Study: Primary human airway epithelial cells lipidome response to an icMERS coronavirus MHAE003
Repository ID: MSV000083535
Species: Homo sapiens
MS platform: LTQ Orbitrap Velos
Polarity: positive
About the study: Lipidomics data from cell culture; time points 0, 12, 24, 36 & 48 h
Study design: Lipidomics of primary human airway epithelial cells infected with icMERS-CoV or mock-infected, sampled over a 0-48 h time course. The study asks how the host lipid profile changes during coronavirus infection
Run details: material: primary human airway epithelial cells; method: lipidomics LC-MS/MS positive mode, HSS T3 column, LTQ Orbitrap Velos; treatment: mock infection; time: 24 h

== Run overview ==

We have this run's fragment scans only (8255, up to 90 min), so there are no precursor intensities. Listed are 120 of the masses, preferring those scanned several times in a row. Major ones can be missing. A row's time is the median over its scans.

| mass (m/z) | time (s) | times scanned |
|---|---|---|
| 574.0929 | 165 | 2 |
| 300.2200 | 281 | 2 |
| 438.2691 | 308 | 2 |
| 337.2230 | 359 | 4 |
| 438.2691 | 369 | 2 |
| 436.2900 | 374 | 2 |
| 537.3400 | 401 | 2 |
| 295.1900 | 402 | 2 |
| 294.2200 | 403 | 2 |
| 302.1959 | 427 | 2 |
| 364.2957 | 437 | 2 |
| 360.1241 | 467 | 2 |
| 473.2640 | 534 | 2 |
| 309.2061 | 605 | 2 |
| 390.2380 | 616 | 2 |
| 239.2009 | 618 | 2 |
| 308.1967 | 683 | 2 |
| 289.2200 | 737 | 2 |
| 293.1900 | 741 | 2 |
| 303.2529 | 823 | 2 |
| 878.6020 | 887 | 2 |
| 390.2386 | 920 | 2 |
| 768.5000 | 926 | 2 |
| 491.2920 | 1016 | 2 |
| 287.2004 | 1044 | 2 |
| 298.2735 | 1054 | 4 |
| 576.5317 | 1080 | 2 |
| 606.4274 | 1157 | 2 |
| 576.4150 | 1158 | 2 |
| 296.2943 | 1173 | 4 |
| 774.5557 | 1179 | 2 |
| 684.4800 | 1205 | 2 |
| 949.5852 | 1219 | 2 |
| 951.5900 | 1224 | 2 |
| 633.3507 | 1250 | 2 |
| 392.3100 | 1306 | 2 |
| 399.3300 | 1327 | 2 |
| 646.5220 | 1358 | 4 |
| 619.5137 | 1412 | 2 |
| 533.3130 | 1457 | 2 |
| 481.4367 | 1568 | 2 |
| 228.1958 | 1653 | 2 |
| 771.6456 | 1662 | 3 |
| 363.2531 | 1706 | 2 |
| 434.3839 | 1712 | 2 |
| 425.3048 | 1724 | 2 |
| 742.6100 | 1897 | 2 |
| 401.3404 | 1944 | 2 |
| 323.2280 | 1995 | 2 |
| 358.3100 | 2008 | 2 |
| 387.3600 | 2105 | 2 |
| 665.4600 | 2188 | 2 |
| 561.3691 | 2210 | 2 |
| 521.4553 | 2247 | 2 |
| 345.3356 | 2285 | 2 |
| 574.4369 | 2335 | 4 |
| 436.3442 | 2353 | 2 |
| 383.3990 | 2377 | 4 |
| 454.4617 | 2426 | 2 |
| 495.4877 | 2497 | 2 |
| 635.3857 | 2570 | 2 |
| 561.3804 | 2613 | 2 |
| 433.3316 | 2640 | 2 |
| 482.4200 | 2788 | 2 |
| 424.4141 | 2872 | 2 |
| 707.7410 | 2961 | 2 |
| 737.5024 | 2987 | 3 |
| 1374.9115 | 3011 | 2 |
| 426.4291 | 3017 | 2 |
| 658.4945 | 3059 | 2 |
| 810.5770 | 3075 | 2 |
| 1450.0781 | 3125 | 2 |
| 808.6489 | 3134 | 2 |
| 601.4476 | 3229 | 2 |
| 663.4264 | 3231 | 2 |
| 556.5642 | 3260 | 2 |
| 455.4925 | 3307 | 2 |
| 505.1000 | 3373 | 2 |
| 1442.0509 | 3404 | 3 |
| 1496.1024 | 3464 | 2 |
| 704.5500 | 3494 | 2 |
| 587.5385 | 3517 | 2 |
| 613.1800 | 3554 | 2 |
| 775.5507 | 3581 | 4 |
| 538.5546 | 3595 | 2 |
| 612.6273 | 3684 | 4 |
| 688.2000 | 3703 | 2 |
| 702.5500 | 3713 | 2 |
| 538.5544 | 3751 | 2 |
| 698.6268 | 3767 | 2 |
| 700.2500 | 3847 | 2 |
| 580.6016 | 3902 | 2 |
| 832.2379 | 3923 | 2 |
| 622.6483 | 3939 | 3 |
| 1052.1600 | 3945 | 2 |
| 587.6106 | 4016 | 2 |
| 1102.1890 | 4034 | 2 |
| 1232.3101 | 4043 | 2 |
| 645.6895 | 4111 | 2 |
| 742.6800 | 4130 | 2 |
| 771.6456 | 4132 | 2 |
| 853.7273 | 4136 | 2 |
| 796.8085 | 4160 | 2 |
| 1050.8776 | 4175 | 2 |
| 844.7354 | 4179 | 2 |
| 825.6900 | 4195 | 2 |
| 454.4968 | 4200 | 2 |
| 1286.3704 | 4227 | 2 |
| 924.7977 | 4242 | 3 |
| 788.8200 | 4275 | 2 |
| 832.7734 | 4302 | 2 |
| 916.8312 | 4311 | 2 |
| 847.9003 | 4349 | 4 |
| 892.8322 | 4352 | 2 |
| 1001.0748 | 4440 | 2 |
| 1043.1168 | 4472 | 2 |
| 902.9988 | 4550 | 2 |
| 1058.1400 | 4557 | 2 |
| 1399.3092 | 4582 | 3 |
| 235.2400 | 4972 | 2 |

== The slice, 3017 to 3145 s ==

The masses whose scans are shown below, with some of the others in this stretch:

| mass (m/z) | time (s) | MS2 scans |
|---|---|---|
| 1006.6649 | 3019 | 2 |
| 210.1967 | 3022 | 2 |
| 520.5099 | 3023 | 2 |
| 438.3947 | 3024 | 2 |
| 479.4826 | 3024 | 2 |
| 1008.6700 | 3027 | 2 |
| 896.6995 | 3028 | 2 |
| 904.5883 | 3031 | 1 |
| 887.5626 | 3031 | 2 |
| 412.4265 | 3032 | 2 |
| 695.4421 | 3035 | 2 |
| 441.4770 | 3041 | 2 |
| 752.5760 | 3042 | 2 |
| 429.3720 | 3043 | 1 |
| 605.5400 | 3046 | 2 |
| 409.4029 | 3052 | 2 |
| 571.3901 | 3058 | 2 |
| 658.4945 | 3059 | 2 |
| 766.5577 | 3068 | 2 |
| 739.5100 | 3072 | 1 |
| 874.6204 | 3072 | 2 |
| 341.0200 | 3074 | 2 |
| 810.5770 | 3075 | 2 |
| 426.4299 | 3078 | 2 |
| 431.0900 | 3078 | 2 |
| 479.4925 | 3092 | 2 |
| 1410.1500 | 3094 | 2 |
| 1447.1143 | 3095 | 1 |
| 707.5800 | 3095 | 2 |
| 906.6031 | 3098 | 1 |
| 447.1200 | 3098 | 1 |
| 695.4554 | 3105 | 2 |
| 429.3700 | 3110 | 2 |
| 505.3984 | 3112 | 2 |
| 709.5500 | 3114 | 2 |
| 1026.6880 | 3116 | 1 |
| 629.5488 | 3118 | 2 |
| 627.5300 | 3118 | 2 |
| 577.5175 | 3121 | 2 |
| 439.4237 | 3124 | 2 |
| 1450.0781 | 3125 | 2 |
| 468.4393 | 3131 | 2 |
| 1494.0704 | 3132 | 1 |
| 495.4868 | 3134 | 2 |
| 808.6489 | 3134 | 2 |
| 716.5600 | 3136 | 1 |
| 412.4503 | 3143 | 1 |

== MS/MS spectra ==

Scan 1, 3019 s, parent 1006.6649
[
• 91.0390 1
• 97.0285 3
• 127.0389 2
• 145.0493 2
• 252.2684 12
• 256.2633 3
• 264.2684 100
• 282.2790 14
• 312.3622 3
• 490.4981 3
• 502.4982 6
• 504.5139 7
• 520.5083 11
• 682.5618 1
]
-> Fragment formulas: 282.2790 C18H36NO+, 264.2684 C18H34N+, 252.2684 C17H34N+. Ion C52H96NO17+, likely [M+H-H2O]+ of C52H97NO18; structure open. Estimated probability 0.98. Likely class: Sphingolipids.
Possible structures for C52H97NO18 [M+H-H2O]+ (probability):
  CCCCCCCCCCCCCC=CC(O)C(COC1OC(CO)C(OC2OC(CO)C(OC3OC(CO)C(O)C(O)C3O)C(O)C2O)C(O)C1O)NC(=O)CCCCCCCCCCCCCCC 0.24
  iGb3Cer d18:1/16:0, CCCCCCCCCCCCCC=CC(O)C(COC1OC(CO)C(OC2OC(CO)C(O)C(OC3OC(CO)C(O)C(O)C3O)C2O)C(O)C1O)NC(=O)CCCCCCCCCCCCCCC 0.06
  CCCCCCCCCCCCCC=CC(O)C(COC1OC(COC2OC(COC3OC(CO)C(O)C(O)C3O)C(O)C(O)C2O)C(O)C(O)C1O)NC(=O)CCCCCCCCCCCCCCC 0.04
  none of these 0.66

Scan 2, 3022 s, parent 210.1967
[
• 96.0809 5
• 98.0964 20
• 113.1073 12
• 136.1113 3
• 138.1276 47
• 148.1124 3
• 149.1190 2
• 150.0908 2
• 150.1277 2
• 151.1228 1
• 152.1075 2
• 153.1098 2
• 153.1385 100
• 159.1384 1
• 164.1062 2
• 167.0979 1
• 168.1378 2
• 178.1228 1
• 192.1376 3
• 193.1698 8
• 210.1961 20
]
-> Peaks explained: 193.1698 C12H21N2+, 153.1385 C9H17N2+, 138.1276 C9H16N+, 113.1073 C6H13N2+, 98.0964 C6H12N+, 96.0809 C6H10N+. Ion C12H24N3+, likely [M+H]+ of C12H23N3; structure open. Estimated probability 0.85.

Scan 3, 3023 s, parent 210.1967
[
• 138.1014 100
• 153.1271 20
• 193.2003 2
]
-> The ion is C12H24N3+. This scan alone may not settle the call.

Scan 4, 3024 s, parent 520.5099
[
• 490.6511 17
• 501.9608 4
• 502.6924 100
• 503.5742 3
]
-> The ion is C34H66NO2+. This scan alone may not settle the call. Some main peaks are unassigned, so the spectrum may be mixed.

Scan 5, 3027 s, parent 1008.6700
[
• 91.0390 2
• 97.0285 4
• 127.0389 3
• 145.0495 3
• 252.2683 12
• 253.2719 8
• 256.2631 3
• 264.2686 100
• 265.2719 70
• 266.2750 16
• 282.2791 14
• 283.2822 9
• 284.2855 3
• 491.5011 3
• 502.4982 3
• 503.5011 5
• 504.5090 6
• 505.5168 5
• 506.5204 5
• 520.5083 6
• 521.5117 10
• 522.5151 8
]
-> Best ion formula, uncertain: C52H96NO17+. What was isolated is the M+2 isotope of that ion. Estimated probability 0.64.

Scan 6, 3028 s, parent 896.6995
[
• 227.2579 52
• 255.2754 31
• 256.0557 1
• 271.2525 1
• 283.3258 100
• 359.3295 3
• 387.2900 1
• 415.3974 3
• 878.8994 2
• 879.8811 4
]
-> Best ion formula, uncertain: C48H98NO13+. This scan alone may not settle the call.

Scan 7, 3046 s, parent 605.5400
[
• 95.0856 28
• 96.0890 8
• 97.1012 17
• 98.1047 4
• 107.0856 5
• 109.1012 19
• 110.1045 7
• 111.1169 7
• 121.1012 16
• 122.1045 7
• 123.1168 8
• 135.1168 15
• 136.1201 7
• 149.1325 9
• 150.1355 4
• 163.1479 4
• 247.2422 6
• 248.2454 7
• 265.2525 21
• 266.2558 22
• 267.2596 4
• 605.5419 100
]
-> Low-mass fragments fit 135.1168 C10H15+, 121.1012 C9H13+, 109.1012 C8H13+, 97.1012 C7H13+, 95.0856 C7H11+. Formula: undetermined. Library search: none.

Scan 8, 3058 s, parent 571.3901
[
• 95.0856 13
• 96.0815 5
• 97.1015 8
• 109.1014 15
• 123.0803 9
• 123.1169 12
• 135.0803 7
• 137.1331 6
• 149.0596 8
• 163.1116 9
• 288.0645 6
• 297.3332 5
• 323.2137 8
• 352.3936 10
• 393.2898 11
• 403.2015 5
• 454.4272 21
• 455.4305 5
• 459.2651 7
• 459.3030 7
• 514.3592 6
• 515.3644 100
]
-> Low-mass fragments fit 137.1331 C10H17+, 123.1169 C9H15+, 109.1014 C8H13+, 97.1015 C7H13+, 95.0856 C7H11+. Formula: undetermined. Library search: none.

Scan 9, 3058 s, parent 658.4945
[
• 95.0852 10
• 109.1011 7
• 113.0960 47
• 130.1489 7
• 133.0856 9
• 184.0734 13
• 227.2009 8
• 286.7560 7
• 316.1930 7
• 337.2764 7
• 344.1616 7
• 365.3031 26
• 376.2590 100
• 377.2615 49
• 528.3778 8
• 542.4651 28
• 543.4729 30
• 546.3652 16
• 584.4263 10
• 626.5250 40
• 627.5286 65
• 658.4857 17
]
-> Low-mass fragments fit 109.1011 C8H13+, 95.0852 C7H11+. Formula: undetermined. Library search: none.

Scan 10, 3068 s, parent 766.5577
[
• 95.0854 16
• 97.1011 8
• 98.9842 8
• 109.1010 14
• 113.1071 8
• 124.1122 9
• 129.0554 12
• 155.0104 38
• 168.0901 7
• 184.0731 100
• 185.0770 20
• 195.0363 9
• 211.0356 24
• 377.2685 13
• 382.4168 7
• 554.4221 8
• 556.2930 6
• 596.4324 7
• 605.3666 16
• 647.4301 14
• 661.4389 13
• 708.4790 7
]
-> Peaks explained: 211.0356 C6H12O6P+, 184.0731 C5H15NO4P+, 155.0104 C3H8O5P+, 95.0854 C7H11+. Best ion formula, uncertain: C40H81NO10P+. Estimated probability 0.82. Likely class: Glycerophospholipids.

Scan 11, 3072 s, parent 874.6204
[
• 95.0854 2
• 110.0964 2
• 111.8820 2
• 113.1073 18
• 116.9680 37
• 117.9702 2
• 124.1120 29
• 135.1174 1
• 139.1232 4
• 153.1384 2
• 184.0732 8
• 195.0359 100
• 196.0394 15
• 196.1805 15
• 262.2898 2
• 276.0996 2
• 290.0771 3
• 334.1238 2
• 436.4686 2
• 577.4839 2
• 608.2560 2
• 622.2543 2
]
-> Low-mass fragments fit 124.1120 C8H14N+, 113.1073 C6H13N2+. Formula: undetermined. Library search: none.

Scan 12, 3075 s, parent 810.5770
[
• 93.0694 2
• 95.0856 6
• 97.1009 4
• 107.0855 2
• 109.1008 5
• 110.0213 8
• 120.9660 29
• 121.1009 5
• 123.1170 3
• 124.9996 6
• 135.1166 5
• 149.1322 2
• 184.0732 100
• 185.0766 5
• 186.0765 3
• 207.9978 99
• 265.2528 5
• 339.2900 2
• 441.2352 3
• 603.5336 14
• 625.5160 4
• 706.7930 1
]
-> Low-mass fragments fit 135.1166 C10H15+, 109.1008 C8H13+, 95.0856 C7H11+. Formula: undetermined. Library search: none.

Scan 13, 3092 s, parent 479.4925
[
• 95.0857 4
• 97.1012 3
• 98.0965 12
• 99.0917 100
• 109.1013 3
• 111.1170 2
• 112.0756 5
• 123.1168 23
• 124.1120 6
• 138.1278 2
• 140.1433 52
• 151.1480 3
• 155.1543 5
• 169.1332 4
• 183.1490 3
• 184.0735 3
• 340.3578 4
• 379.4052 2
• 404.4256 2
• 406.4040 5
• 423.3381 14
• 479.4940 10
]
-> Assigned ions: 140.1433 C9H18N+, 123.1168 C9H15+, 99.0917 C5H11N2+. Ion C31H63N2O+, likely [M+H]+ of C31H62N2O; structure open. Estimated probability 0.90.
Possible structures for C31H62N2O [M+H]+ (probability):
  CCCCCCCCCCCCCCCCCCCCCC(=O)NC1CC(C)(C)NC(C)(C)C1 (in silico) 0.18
  none of these 0.82

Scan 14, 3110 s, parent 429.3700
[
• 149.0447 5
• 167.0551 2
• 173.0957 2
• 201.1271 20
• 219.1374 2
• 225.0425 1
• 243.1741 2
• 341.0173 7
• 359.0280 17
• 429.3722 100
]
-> Reads as siloxane background ion. Estimated probability 0.95.

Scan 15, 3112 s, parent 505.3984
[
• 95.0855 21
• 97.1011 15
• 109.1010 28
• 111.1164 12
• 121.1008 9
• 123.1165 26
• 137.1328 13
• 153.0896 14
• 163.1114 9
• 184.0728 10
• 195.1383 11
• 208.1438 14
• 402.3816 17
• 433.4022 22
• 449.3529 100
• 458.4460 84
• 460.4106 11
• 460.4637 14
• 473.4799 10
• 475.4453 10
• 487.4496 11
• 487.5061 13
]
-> Low-mass fragments fit 137.1328 C10H17+, 123.1165 C9H15+, 109.1010 C8H13+, 97.1011 C7H13+, 95.0855 C7H11+. Formula: undetermined. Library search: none.

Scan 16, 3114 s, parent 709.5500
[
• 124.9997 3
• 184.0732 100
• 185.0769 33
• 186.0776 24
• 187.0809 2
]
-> Formula candidates: C37H78N2O8P+, score 0.08. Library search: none.

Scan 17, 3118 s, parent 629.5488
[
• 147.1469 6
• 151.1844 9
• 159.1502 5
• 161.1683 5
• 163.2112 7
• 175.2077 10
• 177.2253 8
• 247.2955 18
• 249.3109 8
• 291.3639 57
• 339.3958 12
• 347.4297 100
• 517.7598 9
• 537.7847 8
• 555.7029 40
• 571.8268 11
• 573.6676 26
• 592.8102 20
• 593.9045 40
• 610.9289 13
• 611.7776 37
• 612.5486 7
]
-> The ion is C41H73O4+. This scan alone may not settle the call. Some main peaks are unassigned, so the spectrum may be mixed.

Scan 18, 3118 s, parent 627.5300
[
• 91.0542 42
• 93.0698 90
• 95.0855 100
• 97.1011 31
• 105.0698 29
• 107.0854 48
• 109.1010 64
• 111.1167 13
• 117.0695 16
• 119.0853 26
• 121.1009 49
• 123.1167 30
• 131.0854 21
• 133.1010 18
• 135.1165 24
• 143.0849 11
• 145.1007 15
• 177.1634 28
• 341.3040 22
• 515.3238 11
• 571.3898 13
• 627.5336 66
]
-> Best ion formula, uncertain: C41H71O4+. This scan alone may not settle the call. Estimated probability 0.64.

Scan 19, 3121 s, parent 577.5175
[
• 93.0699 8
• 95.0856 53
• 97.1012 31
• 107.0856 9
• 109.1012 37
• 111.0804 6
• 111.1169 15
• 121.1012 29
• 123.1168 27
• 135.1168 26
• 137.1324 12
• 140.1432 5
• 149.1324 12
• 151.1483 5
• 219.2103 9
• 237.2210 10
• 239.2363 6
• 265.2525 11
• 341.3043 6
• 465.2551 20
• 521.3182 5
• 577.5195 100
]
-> Fragments: 109.1012 C8H13+, 95.0856 C7H11+. Ion C37H69O4+, likely [M+H-H2O]+ of C37H70O5; structure open. Estimated probability 0.93. Likely class: Glycerolipids.

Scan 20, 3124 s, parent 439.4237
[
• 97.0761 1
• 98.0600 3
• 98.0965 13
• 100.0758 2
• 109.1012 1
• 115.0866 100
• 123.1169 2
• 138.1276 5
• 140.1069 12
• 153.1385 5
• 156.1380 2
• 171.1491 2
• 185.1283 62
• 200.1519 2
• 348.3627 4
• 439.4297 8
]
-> Low-mass fragments fit 138.1276 C9H16N+, 115.0866 C5H11N2O+, 98.0965 C6H12N+. Formula candidates: C27H55N2O2+, score 0.45. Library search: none.

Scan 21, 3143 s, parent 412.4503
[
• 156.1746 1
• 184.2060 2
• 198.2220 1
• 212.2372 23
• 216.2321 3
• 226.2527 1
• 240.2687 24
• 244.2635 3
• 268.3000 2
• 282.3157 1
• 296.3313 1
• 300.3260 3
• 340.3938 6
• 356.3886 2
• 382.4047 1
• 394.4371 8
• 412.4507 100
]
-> Assigned product ions: 340.3938 C23H50N+, 300.3260 C19H42NO+, 244.2635 C15H34NO+, 240.2687 C16H34N+, 216.2321 C13H30NO+, 212.2372 C14H30N+. Ion C27H58NO+, likely [M+H]+ of C27H57NO; structure open. Estimated probability 0.86. Likely class: Organonitrogen compounds.

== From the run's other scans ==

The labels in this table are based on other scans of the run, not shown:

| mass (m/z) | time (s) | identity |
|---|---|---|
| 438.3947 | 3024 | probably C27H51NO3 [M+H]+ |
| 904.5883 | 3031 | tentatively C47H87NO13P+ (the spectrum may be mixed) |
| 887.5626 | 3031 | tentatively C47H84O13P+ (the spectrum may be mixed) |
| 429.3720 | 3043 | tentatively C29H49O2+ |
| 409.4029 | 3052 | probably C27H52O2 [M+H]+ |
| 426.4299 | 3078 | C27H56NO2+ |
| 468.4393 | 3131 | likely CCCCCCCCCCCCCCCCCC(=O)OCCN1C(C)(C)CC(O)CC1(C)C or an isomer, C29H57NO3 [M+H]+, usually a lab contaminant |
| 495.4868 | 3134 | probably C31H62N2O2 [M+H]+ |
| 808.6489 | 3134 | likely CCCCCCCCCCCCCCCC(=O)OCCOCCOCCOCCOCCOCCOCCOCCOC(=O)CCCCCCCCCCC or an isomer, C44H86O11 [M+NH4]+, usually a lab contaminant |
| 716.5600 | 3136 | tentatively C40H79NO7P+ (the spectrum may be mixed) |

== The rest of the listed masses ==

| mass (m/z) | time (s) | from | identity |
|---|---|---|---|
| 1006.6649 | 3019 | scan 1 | probably C52H97NO18 [M+H-H2O]+ |
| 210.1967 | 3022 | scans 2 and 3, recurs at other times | probably C12H23N3 [M+H]+ (perhaps background, or a peak's tail) |
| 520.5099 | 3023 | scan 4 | probably C34H66NO2+ (the spectrum may be mixed) |
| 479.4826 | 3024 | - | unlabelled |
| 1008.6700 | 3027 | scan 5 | perhaps an isotope peak of C52H96NO17+ |
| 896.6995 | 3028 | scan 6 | tentatively C48H98NO13+ |
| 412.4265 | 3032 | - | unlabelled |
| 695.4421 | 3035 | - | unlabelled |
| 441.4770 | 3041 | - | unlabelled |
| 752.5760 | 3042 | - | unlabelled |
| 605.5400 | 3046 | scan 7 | unlabelled |
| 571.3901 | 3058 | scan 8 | unlabelled |
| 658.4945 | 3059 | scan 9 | unlabelled |
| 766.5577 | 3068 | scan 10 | tentatively C40H81NO10P+ |
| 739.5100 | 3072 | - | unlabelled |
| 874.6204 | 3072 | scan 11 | unlabelled |
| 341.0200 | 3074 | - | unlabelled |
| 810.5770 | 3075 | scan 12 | unlabelled |
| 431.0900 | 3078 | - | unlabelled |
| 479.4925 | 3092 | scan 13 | probably C31H62N2O [M+H]+ |
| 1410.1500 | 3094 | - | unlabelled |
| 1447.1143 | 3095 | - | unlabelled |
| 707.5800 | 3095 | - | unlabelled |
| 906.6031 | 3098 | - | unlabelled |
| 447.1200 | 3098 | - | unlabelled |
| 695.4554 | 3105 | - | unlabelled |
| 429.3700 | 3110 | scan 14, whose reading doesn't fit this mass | unlabelled |
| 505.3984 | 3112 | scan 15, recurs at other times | unlabelled (perhaps background, or a peak's tail) |
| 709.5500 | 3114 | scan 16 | unlabelled |
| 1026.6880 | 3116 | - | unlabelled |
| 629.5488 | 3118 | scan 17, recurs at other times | probably C41H73O4+ (the spectrum may be mixed) (perhaps background, or a peak's tail) |
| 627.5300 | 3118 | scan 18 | tentatively C41H71O4+ |
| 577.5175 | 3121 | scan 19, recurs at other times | probably C37H70O5 [M+H-H2O]+ (perhaps background, or a peak's tail) |
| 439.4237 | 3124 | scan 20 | unlabelled |
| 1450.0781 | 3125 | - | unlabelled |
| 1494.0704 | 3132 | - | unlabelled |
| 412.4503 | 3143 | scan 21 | probably C27H57NO [M+H]+ |